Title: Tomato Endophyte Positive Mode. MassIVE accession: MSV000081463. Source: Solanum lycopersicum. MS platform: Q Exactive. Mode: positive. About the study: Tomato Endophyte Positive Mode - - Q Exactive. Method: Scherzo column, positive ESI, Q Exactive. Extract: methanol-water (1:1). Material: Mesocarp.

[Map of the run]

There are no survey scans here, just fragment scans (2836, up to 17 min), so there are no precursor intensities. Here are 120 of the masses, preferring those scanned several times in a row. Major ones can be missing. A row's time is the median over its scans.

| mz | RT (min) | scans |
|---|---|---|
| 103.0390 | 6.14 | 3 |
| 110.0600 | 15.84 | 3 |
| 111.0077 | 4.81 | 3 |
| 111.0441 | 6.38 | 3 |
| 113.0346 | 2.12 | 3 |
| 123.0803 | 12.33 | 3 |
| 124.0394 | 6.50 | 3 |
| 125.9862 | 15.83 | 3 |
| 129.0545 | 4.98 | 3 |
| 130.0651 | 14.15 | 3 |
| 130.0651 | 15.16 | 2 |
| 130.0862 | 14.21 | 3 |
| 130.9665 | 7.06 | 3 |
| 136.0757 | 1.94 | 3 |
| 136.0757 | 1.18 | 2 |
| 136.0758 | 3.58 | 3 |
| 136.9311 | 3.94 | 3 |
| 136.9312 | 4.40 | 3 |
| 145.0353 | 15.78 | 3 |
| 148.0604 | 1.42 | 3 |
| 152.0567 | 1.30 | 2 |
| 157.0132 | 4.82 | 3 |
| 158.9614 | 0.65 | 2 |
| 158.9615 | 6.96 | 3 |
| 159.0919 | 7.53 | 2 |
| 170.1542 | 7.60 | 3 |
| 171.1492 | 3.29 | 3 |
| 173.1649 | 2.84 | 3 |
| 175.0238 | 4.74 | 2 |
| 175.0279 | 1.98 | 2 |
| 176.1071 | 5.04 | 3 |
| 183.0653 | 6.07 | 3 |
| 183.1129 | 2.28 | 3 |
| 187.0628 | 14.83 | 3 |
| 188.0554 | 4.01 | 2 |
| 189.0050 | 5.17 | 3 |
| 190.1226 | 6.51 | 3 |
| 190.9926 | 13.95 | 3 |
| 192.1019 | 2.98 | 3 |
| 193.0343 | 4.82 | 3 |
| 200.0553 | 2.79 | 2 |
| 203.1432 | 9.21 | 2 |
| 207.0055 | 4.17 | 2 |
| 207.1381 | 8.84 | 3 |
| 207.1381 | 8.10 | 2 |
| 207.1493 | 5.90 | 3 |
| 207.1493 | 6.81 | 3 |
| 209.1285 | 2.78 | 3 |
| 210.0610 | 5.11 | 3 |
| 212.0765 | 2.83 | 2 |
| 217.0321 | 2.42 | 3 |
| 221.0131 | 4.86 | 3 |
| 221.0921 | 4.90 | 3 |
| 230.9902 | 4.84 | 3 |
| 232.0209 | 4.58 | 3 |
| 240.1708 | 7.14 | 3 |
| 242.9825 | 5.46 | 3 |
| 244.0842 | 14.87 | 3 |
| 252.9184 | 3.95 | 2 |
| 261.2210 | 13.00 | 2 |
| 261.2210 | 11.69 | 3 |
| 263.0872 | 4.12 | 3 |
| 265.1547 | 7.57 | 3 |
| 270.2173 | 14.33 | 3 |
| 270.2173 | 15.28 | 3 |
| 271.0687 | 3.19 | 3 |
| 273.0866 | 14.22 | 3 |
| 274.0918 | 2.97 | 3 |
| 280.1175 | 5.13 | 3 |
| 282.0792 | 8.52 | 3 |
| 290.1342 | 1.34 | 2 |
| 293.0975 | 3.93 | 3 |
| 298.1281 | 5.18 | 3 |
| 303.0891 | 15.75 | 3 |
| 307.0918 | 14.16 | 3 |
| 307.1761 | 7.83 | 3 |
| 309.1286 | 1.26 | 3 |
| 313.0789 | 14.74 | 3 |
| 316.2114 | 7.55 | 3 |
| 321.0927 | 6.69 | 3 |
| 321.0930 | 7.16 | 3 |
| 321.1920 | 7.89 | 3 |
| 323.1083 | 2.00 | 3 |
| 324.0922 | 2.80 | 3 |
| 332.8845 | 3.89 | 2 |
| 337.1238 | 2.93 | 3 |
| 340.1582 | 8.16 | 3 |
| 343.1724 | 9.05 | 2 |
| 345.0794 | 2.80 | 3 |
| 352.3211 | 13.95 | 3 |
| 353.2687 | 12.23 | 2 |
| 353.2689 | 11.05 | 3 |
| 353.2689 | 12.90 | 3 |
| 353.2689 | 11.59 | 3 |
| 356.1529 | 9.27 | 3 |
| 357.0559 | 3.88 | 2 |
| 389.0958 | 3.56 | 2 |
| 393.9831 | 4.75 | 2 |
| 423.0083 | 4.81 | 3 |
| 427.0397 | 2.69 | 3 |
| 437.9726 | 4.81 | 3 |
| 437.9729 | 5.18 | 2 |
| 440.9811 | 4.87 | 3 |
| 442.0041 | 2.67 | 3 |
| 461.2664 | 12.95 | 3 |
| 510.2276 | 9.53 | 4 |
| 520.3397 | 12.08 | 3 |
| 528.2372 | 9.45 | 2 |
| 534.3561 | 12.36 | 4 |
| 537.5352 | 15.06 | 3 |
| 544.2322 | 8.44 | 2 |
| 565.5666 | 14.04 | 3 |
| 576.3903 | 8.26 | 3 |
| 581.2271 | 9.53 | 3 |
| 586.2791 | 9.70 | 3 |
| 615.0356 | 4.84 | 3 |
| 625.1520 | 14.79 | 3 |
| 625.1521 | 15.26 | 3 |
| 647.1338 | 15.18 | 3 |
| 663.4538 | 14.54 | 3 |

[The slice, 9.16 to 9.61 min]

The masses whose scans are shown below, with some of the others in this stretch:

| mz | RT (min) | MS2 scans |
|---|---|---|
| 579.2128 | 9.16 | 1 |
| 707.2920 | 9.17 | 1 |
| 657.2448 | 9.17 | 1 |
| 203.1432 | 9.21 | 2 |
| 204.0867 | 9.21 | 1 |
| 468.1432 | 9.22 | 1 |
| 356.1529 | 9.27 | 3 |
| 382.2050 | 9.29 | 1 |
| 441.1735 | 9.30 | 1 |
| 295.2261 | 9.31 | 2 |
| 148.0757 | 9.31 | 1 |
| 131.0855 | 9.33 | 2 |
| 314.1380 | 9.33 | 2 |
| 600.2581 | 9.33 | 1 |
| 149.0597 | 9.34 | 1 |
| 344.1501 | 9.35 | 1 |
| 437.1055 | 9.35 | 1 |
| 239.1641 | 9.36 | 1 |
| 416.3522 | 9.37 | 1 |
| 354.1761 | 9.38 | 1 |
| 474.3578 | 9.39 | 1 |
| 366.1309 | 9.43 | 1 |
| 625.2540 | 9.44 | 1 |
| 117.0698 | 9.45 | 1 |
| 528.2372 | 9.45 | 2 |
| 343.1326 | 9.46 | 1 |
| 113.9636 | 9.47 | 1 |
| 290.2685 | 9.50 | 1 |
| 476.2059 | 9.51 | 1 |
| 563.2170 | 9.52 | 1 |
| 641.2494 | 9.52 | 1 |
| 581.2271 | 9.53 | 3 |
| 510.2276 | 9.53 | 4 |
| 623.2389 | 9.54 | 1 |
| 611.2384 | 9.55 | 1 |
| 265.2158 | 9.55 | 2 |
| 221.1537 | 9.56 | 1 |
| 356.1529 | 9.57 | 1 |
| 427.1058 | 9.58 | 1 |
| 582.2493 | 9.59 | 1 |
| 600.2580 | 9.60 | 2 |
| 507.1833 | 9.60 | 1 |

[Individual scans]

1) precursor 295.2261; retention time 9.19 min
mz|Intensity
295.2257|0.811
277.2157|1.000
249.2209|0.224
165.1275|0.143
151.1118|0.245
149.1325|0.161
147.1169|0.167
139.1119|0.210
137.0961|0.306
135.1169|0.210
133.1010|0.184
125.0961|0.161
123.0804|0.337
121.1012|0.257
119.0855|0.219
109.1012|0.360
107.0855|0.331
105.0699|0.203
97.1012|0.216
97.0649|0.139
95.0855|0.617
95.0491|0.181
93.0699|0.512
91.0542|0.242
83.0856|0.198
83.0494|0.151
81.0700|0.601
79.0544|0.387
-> Ion formula C18H31O3+; adduct and structure open.
Fragment ions: 79.0544 C6H7+ | 81.0700 C6H9+ | 83.0494 C5H7O+ | 83.0856 C6H11+ | 91.0542 C7H7+ | 93.0699 C7H9+ | 95.0491 C6H7O+ | 95.0855 C7H11+ | 97.0649 C6H9O+ | 97.1012 C7H13+ | 105.0699 C8H9+ | 107.0855 C8H11+ | 109.1012 C8H13+ | 119.0855 C9H11+ | 121.1012 C9H13+ | 123.0804 C8H11O+ | 125.0961 C8H13O+ | 133.1010 C10H13+ | 135.1169 C10H15+ | 137.0961 C9H13O+ | 139.1119 C9H15O+ | 147.1169 C11H15+ | 149.1325 C11H17+ | 151.1118 C10H15O+ | 165.1275 C11H17O+ | 249.2209 C17H29O+ | 277.2157 C18H29O2+ | 295.2257 C18H31O3+ precursor

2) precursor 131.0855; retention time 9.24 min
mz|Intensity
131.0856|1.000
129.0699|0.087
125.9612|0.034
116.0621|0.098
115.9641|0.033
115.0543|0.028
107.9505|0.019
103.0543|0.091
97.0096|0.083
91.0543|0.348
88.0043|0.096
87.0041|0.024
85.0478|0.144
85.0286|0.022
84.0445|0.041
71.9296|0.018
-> Ion formula C10H11+; adduct and structure open.
Fragment ions: 91.0543 C7H7+ | 103.0543 C8H7+ | 115.0543 C9H7+ | 116.0621 C9H8+• | 131.0856 C10H11+ precursor

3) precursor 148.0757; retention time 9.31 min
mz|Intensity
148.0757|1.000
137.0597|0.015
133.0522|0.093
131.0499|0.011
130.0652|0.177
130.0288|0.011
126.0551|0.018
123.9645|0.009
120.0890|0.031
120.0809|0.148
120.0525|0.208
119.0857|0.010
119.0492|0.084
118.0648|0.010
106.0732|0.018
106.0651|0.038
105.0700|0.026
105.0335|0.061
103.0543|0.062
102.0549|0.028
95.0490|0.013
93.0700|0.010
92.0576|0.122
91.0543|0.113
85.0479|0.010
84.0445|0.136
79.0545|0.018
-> Ion C9H10NO+, likely [M+H]+ of C9H9NO; structure open.
Fragment ions: 79.0545 C6H7+ | 84.0445 C4H6NO+ | 91.0543 C7H7+ | 93.0700 C7H9+ | 95.0490 C6H7O+ | 103.0543 C8H7+ | 105.0335 C7H5O+ | 105.0700 C8H9+ | 106.0651 C7H8N+ | 118.0648 C8H8N+ | 119.0492 C8H7O+ | 120.0809 C8H10N+ | 130.0652 C9H8N+ | 131.0499 C9H7O+ | 133.0522 C8H7NO+• | 148.0757 C9H10NO+ precursor
Chance of each structure for C9H9NO [M+H]+: 3-methyl-2-oxindole, CC1C(O)=Nc2ccccc21 (16%) | 8-methyl-2H-1,2-benzoxazine, Cc1cccc2c1ONC=C2 (5%) | other (79%)

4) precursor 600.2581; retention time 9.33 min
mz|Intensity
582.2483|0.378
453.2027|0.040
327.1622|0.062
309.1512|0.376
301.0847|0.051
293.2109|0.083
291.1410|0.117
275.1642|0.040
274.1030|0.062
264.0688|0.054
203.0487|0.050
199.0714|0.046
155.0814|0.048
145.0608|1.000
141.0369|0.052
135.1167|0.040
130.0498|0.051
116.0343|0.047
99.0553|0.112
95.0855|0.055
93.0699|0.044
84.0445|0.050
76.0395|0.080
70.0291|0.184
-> Tentative composition C27H42N3O10S+.
Fragment ions: 70.0291 C3H4NO+ | 76.0395 C2H6NO2+ | 84.0445 C4H6NO+ | 93.0699 C7H9+ | 95.0855 C7H11+ | 99.0553 C4H7N2O+ | 116.0343 C4H6NO3+ | 130.0498 C5H8NO3+ | 135.1167 C10H15+ | 141.0369 C7H9OS+ | 145.0608 C5H9N2O3+ | 155.0814 C7H11N2O2+ | 199.0714 C8H11N2O4+ | 264.0688 C13H14NO3S+ | 274.1030 C10H16N3O6+ | 275.1642 C17H23O3+ | 291.1410 C17H23O2S+ | 293.2109 C18H29O3+ | 309.1512 C17H25O3S+ | 327.1622 C17H27O4S+ | 453.2027 C25H29N2O6+ | 582.2483 C27H40N3O9S+

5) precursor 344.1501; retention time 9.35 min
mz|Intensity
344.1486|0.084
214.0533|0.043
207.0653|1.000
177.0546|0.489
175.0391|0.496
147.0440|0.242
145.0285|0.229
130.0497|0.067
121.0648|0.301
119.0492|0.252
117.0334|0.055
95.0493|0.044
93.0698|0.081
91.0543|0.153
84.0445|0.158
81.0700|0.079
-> Tentatively n-feruloyl-3-methoxytyramine, COc1cc(C=CC(=O)NCCc2ccc(O)c(OC)c2)ccc1O (C19H21NO5, [M+H]+). Class: Cinnamic acids and derivatives.
Fragment ions: 81.0700 C6H9+ | 84.0445 C4H6NO+ | 91.0543 C7H7+ | 93.0698 C7H9+ | 95.0493 C6H7O+ | 117.0334 C8H5O+ | 119.0492 C8H7O+ | 121.0648 C8H9O+ | 130.0497 C5H8NO3+ | 145.0285 C9H5O2+ | 147.0440 C9H7O2+ | 175.0391 C10H7O3+ | 177.0546 C10H9O3+ | 207.0653 C11H11O4+ | 344.1486 C19H22NO5+ precursor
Chance of each structure for C19H21NO5 [M+H]+: n-feruloyl-3-methoxytyramine, COc1cc(C=CC(=O)NCCc2ccc(O)c(OC)c2)ccc1O (69%) | N-trans-Sinapoyltyramine, COc1cc(C=CC(=O)NCCc2ccc(O)cc2)cc(OC)c1O (5%) | other (26%)

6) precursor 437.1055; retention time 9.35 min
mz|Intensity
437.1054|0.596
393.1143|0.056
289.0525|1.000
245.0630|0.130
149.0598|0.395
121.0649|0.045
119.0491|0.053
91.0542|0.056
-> Tentative composition C18H22NaO11+. A better scan would help confirm this.
Fragment ions: 91.0542 C7H7+ | 119.0491 C8H7O+ | 121.0649 C8H9O+ | 149.0598 C9H9O2+ | 245.0630 C8H14NaO7+ | 289.0525 C9H14NaO9+ | 393.1143 C17H22NaO9+ | 437.1054 C18H22NaO11+ precursor

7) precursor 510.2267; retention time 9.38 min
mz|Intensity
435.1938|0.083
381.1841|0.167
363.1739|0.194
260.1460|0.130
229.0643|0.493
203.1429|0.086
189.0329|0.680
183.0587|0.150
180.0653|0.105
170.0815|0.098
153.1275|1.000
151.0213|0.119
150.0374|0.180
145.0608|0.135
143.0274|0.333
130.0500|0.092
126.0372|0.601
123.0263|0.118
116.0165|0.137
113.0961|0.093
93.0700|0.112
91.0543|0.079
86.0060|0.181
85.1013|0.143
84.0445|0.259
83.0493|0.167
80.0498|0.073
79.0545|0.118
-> Ranked ion formulas (unconfirmed): C24H36N3O7S+ 0.32. Mass differences fit C5H7NO3 to 381.1841. Low-mass fragments fit 170.0815 C8H12NO3+, 153.1275 C10H17O+, 145.0608 C5H9N2O3+, 130.0500 C5H8NO3+, 113.0961 C7H13O+, 93.0700 C7H9+, 91.0543 C7H7+, 85.1013 C6H13+, 84.0445 C4H6NO+, 83.0493 C5H7O+, 80.0498 C5H6N+, 79.0545 C6H7+.

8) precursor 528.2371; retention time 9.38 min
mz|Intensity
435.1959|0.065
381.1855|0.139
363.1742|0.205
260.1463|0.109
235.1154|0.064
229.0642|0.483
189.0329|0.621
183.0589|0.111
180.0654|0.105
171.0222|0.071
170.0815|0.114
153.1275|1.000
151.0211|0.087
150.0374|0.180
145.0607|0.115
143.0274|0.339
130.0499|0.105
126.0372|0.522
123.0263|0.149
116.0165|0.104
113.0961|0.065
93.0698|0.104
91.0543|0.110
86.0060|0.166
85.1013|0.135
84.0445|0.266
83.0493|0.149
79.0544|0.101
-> Ranked ion formulas (unconfirmed): C24H38N3O8S+ 0.28. Low-mass fragments fit 170.0815 C8H12NO3+, 153.1275 C10H17O+, 145.0607 C5H9N2O3+, 130.0499 C5H8NO3+, 113.0961 C7H13O+, 93.0698 C7H9+, 91.0543 C7H7+, 85.1013 C6H13+, 84.0445 C4H6NO+, 83.0493 C5H7O+, 79.0544 C6H7+.

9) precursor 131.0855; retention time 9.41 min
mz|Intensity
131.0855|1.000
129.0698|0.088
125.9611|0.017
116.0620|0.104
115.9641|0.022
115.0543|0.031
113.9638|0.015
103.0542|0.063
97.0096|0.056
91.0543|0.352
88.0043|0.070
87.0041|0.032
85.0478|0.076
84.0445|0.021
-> Ion C10H11+, likely [M+H-H2O]+ of C10H12O; structure open. A better scan would help confirm this.
Fragment ions: 91.0543 C7H7+ | 103.0542 C8H7+ | 115.0543 C9H7+ | 116.0620 C9H8+• | 131.0855 C10H11+ precursor
Chance of each structure: Dialin, C1=Cc2ccccc2CC1 as [M+H]+ (6%) | 1,2,3,4-tetrahydronaphthalen-1-ol, OC1CCCc2ccccc21 as [M+H-H2O]+ (5%) | other (89%)

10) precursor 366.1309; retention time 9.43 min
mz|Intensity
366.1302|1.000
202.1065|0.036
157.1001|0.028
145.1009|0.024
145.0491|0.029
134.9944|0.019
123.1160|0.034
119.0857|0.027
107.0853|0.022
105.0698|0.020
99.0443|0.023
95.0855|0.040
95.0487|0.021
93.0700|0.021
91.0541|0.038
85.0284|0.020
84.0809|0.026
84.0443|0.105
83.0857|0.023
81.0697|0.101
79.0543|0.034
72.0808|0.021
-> Tentatively n-feruloyl-3-methoxytyramine, COc1cc(C=CC(=O)NCCc2ccc(O)c(OC)c2)ccc1O (C19H21NO5, [M+Na]+). Class: Cinnamic acids and derivatives. This ion alone may not settle the call.
Fragment ions: 72.0808 C4H10N+ | 79.0543 C6H7+ | 81.0697 C6H9+ | 83.0857 C6H11+ | 84.0443 C4H6NO+ | 84.0809 C5H10N+ | 85.0284 C4H5O2+ | 91.0541 C7H7+ | 93.0700 C7H9+ | 95.0487 C6H7O+ | 95.0855 C7H11+ | 99.0443 C5H7O2+ | 105.0698 C8H9+ | 107.0853 C8H11+ | 119.0857 C9H11+ | 123.1160 C9H15+ | 145.0491 C6H9O4+ | 145.1009 C11H13+ | 202.1065 C9H16NO4+ | 366.1302 C19H21NNaO5+ precursor

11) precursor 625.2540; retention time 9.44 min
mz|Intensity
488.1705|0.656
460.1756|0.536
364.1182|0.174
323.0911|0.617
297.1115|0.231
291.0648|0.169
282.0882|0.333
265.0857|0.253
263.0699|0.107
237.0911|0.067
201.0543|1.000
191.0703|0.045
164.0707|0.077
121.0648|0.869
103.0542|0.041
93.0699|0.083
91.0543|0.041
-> [M+H]+ of C36H36N2O8; a weak lead is Cannabisin D, COc1cc(C2c3cc(O)c(OC)cc3C=C(C(=O)NCCc3ccc(O)cc3)C2C(=O)NCCc2ccc(O)cc2)ccc1O or something close to it.
Fragment ions: 91.0543 C7H7+ | 93.0699 C7H9+ | 103.0542 C8H7+ | 121.0648 C8H9O+ | 164.0707 C9H10NO2+ | 191.0703 C11H11O3+ | 201.0543 C12H9O3+ | 237.0911 C16H13O2+ | 263.0699 C17H11O3+ | 265.0857 C17H13O3+ | 282.0882 C17H14O4+• | 291.0648 C18H11O4+ | 297.1115 C18H17O4+ | 323.0911 C19H15O5+ | 364.1182 C21H18NO5+ | 460.1756 C27H26NO6+ | 488.1705 C28H26NO7+
Chance of each structure for C36H36N2O8 [M+H]+: Cannabisin D, COc1cc(C2c3cc(O)c(OC)cc3C=C(C(=O)NCCc3ccc(O)cc3)C2C(=O)NCCc2ccc(O)cc2)ccc1O (32%) | COc1cc(C2c3cc(O)c(OC)cc3C(=CC(=O)NCCc3ccc(O)cc3)C2C(=O)NCCc2ccc(O)cc2)ccc1O (8%) | Grossamide or its isomer, COc1cc(C2Oc3c(OC)cc(C=CC(=O)NCCc4ccc(O)cc4)cc3C2C(=O)NCCc2ccc(O)cc2)ccc1O (6%) | Heliotropamide, COc1cc(C=C2C(=O)N(CCc3ccc(O)cc3)C(c3ccc(O)c(OC)c3)C2C(=O)NCCc2ccc(O)cc2)ccc1O (3%) | COc1cc(C=C(C(=O)NCCc2ccc(O)cc2)C(=Cc2ccc(O)c(OC)c2)C(=O)NCCc2ccc(O)cc2)ccc1O (3%) | other (48%)

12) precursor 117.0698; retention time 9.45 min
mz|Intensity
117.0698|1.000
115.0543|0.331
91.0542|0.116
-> Ion formula C9H9+; adduct and structure open.

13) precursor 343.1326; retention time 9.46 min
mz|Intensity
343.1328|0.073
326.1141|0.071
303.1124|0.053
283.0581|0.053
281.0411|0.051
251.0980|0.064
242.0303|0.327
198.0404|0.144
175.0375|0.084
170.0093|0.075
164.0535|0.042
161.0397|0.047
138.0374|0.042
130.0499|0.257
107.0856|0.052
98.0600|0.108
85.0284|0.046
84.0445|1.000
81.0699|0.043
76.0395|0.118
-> Low-mass fragments fit 170.0093 C6H4NO5+, 130.0499 C5H8NO3+, 107.0856 C8H11+, 98.0600 C5H8NO+, 84.0445 C4H6NO+, 76.0395 C2H6NO2+.

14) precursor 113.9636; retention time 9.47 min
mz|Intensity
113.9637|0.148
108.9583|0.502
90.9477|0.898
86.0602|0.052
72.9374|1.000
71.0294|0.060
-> Likely iron adduct ion: FeC2H4NO+.

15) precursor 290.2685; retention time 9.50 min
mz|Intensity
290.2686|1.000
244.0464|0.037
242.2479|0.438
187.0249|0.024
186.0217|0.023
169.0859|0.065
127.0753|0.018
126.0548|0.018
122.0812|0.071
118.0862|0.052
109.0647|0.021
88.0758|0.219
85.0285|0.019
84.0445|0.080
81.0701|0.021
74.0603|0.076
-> Tentative composition C16H36NO3+.
Fragment ions: 74.0603 C3H8NO+ | 81.0701 C6H9+ | 84.0445 C4H6NO+ | 85.0285 C4H5O2+ | 88.0758 C4H10NO+ | 109.0647 C7H9O+ | 118.0862 C5H12NO2+ | 122.0812 C4H12NO3+ | 127.0753 C7H11O2+ | 242.2479 C15H32NO+ | 290.2686 C16H36NO3+ precursor

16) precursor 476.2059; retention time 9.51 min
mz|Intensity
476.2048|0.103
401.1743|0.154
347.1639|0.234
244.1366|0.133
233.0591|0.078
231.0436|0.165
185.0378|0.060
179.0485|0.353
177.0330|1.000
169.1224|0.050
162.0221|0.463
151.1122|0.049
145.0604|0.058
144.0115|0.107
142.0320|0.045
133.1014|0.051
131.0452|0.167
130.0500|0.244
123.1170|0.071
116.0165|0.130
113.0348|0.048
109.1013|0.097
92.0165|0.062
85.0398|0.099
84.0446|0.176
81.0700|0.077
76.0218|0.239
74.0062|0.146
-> Ion C20H34N3O8S+, likely [M+H]+ of C20H33N3O8S; structure open. Class: Carboxylic acids and derivatives.
Fragment ions: 74.0062 C2H4NS+ | 76.0218 C2H6NS+ | 81.0700 C6H9+ | 84.0446 C4H6NO+ | 85.0398 C3H5N2O+ | 92.0165 C2H6NOS+ | 109.1013 C8H13+ | 113.0348 C4H5N2O2+ | 116.0165 C4H6NOS+ | 123.1170 C9H15+ | 130.0500 C5H8NO3+ | 131.0452 C4H7N2O3+ | 133.1014 C10H13+ | 142.0320 C6H8NOS+ | 144.0115 C5H6NO2S+ | 145.0604 C5H9N2O3+ | 151.1122 C10H15O+ | 162.0221 C5H8NO3S+ | 169.1224 C10H17O2+ | 244.1366 C12H22NO2S+ | 347.1639 C15H27N2O5S+ | 401.1743 C18H29N2O6S+ | 476.2048 C20H34N3O8S+ precursor
Chance of each structure for C20H33N3O8S [M+H]+: CCCCCCC1OC(=O)CC1SCC(NC(=O)CCC(N)C(=O)O)C(=O)NCC(=O)O (in silico) (9%) | CCCCCC=CC(CC(=O)O)SCC(NC(=O)CCC(N)C(=O)O)C(=O)NCC(=O)O (in silico) (4%) | other (87%)

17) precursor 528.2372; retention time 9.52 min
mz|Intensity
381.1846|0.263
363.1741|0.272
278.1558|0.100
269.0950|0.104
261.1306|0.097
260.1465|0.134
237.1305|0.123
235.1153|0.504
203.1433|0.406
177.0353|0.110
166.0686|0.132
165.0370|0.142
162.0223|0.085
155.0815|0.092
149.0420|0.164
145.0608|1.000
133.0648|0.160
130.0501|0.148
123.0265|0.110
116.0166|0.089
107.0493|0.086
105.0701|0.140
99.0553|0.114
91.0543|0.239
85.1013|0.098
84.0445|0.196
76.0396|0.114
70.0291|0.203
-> Ranked ion formulas (unconfirmed): C24H38N3O8S+ 0.25. Low-mass fragments fit 155.0815 C7H11N2O2+, 145.0608 C5H9N2O3+, 130.0501 C5H8NO3+, 107.0493 C7H7O+, 105.0701 C8H9+, 99.0553 C4H7N2O+, 91.0543 C7H7+, 85.1013 C6H13+, 84.0445 C4H6NO+, 76.0396 C2H6NO2+, 70.0291 C3H4NO+.

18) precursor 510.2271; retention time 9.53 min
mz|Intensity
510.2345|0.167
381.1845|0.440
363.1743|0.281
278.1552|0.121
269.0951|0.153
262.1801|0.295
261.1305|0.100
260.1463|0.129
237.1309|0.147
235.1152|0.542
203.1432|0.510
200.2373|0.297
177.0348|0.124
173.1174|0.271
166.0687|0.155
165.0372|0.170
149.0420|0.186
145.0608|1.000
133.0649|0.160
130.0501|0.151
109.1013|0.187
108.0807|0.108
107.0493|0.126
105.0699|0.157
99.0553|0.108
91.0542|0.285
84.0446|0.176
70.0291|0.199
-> Ranked ion formulas (unconfirmed): C24H36N3O7S+ 0.32. Mass differences fit C5H7NO3 to 381.1845. Low-mass fragments fit 173.1174 C9H17O3+, 145.0608 C5H9N2O3+, 130.0501 C5H8NO3+, 109.1013 C8H13+, 108.0807 C7H10N+, 107.0493 C7H7O+, 105.0699 C8H9+, 99.0553 C4H7N2O+, 91.0542 C7H7+, 84.0446 C4H6NO+, 70.0291 C3H4NO+.

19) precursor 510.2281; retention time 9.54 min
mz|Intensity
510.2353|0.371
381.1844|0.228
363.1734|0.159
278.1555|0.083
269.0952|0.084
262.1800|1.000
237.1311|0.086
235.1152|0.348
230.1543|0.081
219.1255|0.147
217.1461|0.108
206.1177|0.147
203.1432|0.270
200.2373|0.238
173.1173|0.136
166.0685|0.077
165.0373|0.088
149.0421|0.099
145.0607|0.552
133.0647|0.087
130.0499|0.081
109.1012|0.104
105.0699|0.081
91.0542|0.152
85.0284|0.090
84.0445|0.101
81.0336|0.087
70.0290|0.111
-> Mass differences fit C5H7NO3 to 381.1844. Low-mass fragments fit 173.1173 C9H17O3+, 145.0607 C5H9N2O3+, 130.0499 C5H8NO3+, 109.1012 C8H13+, 105.0699 C8H9+, 91.0542 C7H7+, 85.0284 C4H5O2+, 84.0445 C4H6NO+, 81.0336 C5H5O+, 70.0290 C3H4NO+.

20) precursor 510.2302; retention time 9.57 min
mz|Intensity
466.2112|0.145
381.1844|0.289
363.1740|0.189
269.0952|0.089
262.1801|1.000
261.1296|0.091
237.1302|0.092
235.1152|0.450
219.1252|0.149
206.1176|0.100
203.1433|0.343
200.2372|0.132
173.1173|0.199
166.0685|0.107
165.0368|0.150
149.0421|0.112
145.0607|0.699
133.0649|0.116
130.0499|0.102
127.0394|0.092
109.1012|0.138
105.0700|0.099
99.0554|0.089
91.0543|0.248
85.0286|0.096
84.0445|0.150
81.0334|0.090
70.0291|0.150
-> Low-mass fragments fit 173.1173 C9H17O3+, 145.0607 C5H9N2O3+, 130.0499 C5H8NO3+, 127.0394 C6H7O3+, 109.1012 C8H13+, 105.0700 C8H9+, 99.0554 C4H7N2O+, 91.0543 C7H7+, 85.0286 C4H5O2+, 84.0445 C4H6NO+, 81.0334 C5H5O+, 70.0291 C3H4NO+.

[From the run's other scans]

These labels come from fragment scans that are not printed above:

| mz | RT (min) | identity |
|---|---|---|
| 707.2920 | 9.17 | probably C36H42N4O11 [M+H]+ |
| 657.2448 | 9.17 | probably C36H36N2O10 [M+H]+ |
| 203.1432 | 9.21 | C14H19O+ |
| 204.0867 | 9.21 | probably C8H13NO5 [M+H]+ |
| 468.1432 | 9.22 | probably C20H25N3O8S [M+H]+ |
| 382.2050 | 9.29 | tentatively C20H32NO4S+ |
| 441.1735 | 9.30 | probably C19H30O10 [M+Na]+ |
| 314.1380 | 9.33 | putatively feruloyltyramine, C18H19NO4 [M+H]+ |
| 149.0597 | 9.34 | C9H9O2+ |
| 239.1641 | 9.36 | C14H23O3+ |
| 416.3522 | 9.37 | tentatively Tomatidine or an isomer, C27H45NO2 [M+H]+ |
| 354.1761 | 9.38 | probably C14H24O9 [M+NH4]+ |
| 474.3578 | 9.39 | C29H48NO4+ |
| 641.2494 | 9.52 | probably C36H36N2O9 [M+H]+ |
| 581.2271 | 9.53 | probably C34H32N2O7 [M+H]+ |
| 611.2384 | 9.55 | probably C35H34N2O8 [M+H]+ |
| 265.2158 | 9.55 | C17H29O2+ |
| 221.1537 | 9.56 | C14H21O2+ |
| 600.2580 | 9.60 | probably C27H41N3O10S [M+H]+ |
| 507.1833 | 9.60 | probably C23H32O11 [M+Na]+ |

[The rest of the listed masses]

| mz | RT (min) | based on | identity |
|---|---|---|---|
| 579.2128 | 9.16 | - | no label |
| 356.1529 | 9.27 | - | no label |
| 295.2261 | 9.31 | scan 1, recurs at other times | C18H31O3+ (perhaps background, or a peak's tail) |
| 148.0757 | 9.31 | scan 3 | probably C9H9NO [M+H]+ |
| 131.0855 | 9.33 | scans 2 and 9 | probably C10H12O [M+H-H2O]+ |
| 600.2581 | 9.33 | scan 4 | tentatively C27H42N3O10S+ |
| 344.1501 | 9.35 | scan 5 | tentatively n-feruloyl-3-methoxytyramine, C19H21NO5 [M+H]+ |
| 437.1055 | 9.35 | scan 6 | tentatively C18H22NaO11+ |
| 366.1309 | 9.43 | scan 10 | tentatively n-feruloyl-3-methoxytyramine, C19H21NO5 [M+Na]+ |
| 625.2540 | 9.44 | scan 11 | tentatively Cannabisin D or an isomer, C36H36N2O8 [M+H]+ |
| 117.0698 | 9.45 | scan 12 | probably C9H9+ |
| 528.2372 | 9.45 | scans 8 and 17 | no label |
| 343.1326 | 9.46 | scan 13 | no label |
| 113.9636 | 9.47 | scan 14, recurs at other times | probably an iron adduct ion (perhaps background, or a peak's tail) |
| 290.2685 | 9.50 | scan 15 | tentatively C16H36NO3+ |
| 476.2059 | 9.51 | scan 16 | probably C20H33N3O8S [M+H]+ |
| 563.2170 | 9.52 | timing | probably [M+H-H2O]+ of the molecule that gives 581.2271 (C34H32N2O7) |
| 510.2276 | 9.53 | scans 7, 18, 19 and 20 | no label |
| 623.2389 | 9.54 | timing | probably [M+H-H2O]+ of the molecule that gives 641.2494 (C36H36N2O9) |
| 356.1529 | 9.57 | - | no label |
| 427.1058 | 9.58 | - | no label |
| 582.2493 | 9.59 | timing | probably [M+H-H2O]+ of the molecule that gives 600.2580 (C27H41N3O10S) |

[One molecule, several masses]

- At 9.52 min, 2 masses probably come from one molecule, C36H36N2O9: 641.2494 [M+H]+ and 623.2389 [M+H-H2O]+.
- At 9.53 min, 2 masses probably come from one molecule, C34H32N2O7: 581.2271 [M+H]+ and 563.2170 [M+H-H2O]+.
- At 9.60 min, 2 masses probably come from one molecule, C27H41N3O10S: 600.2580 [M+H]+ and 582.2493 [M+H-H2O]+.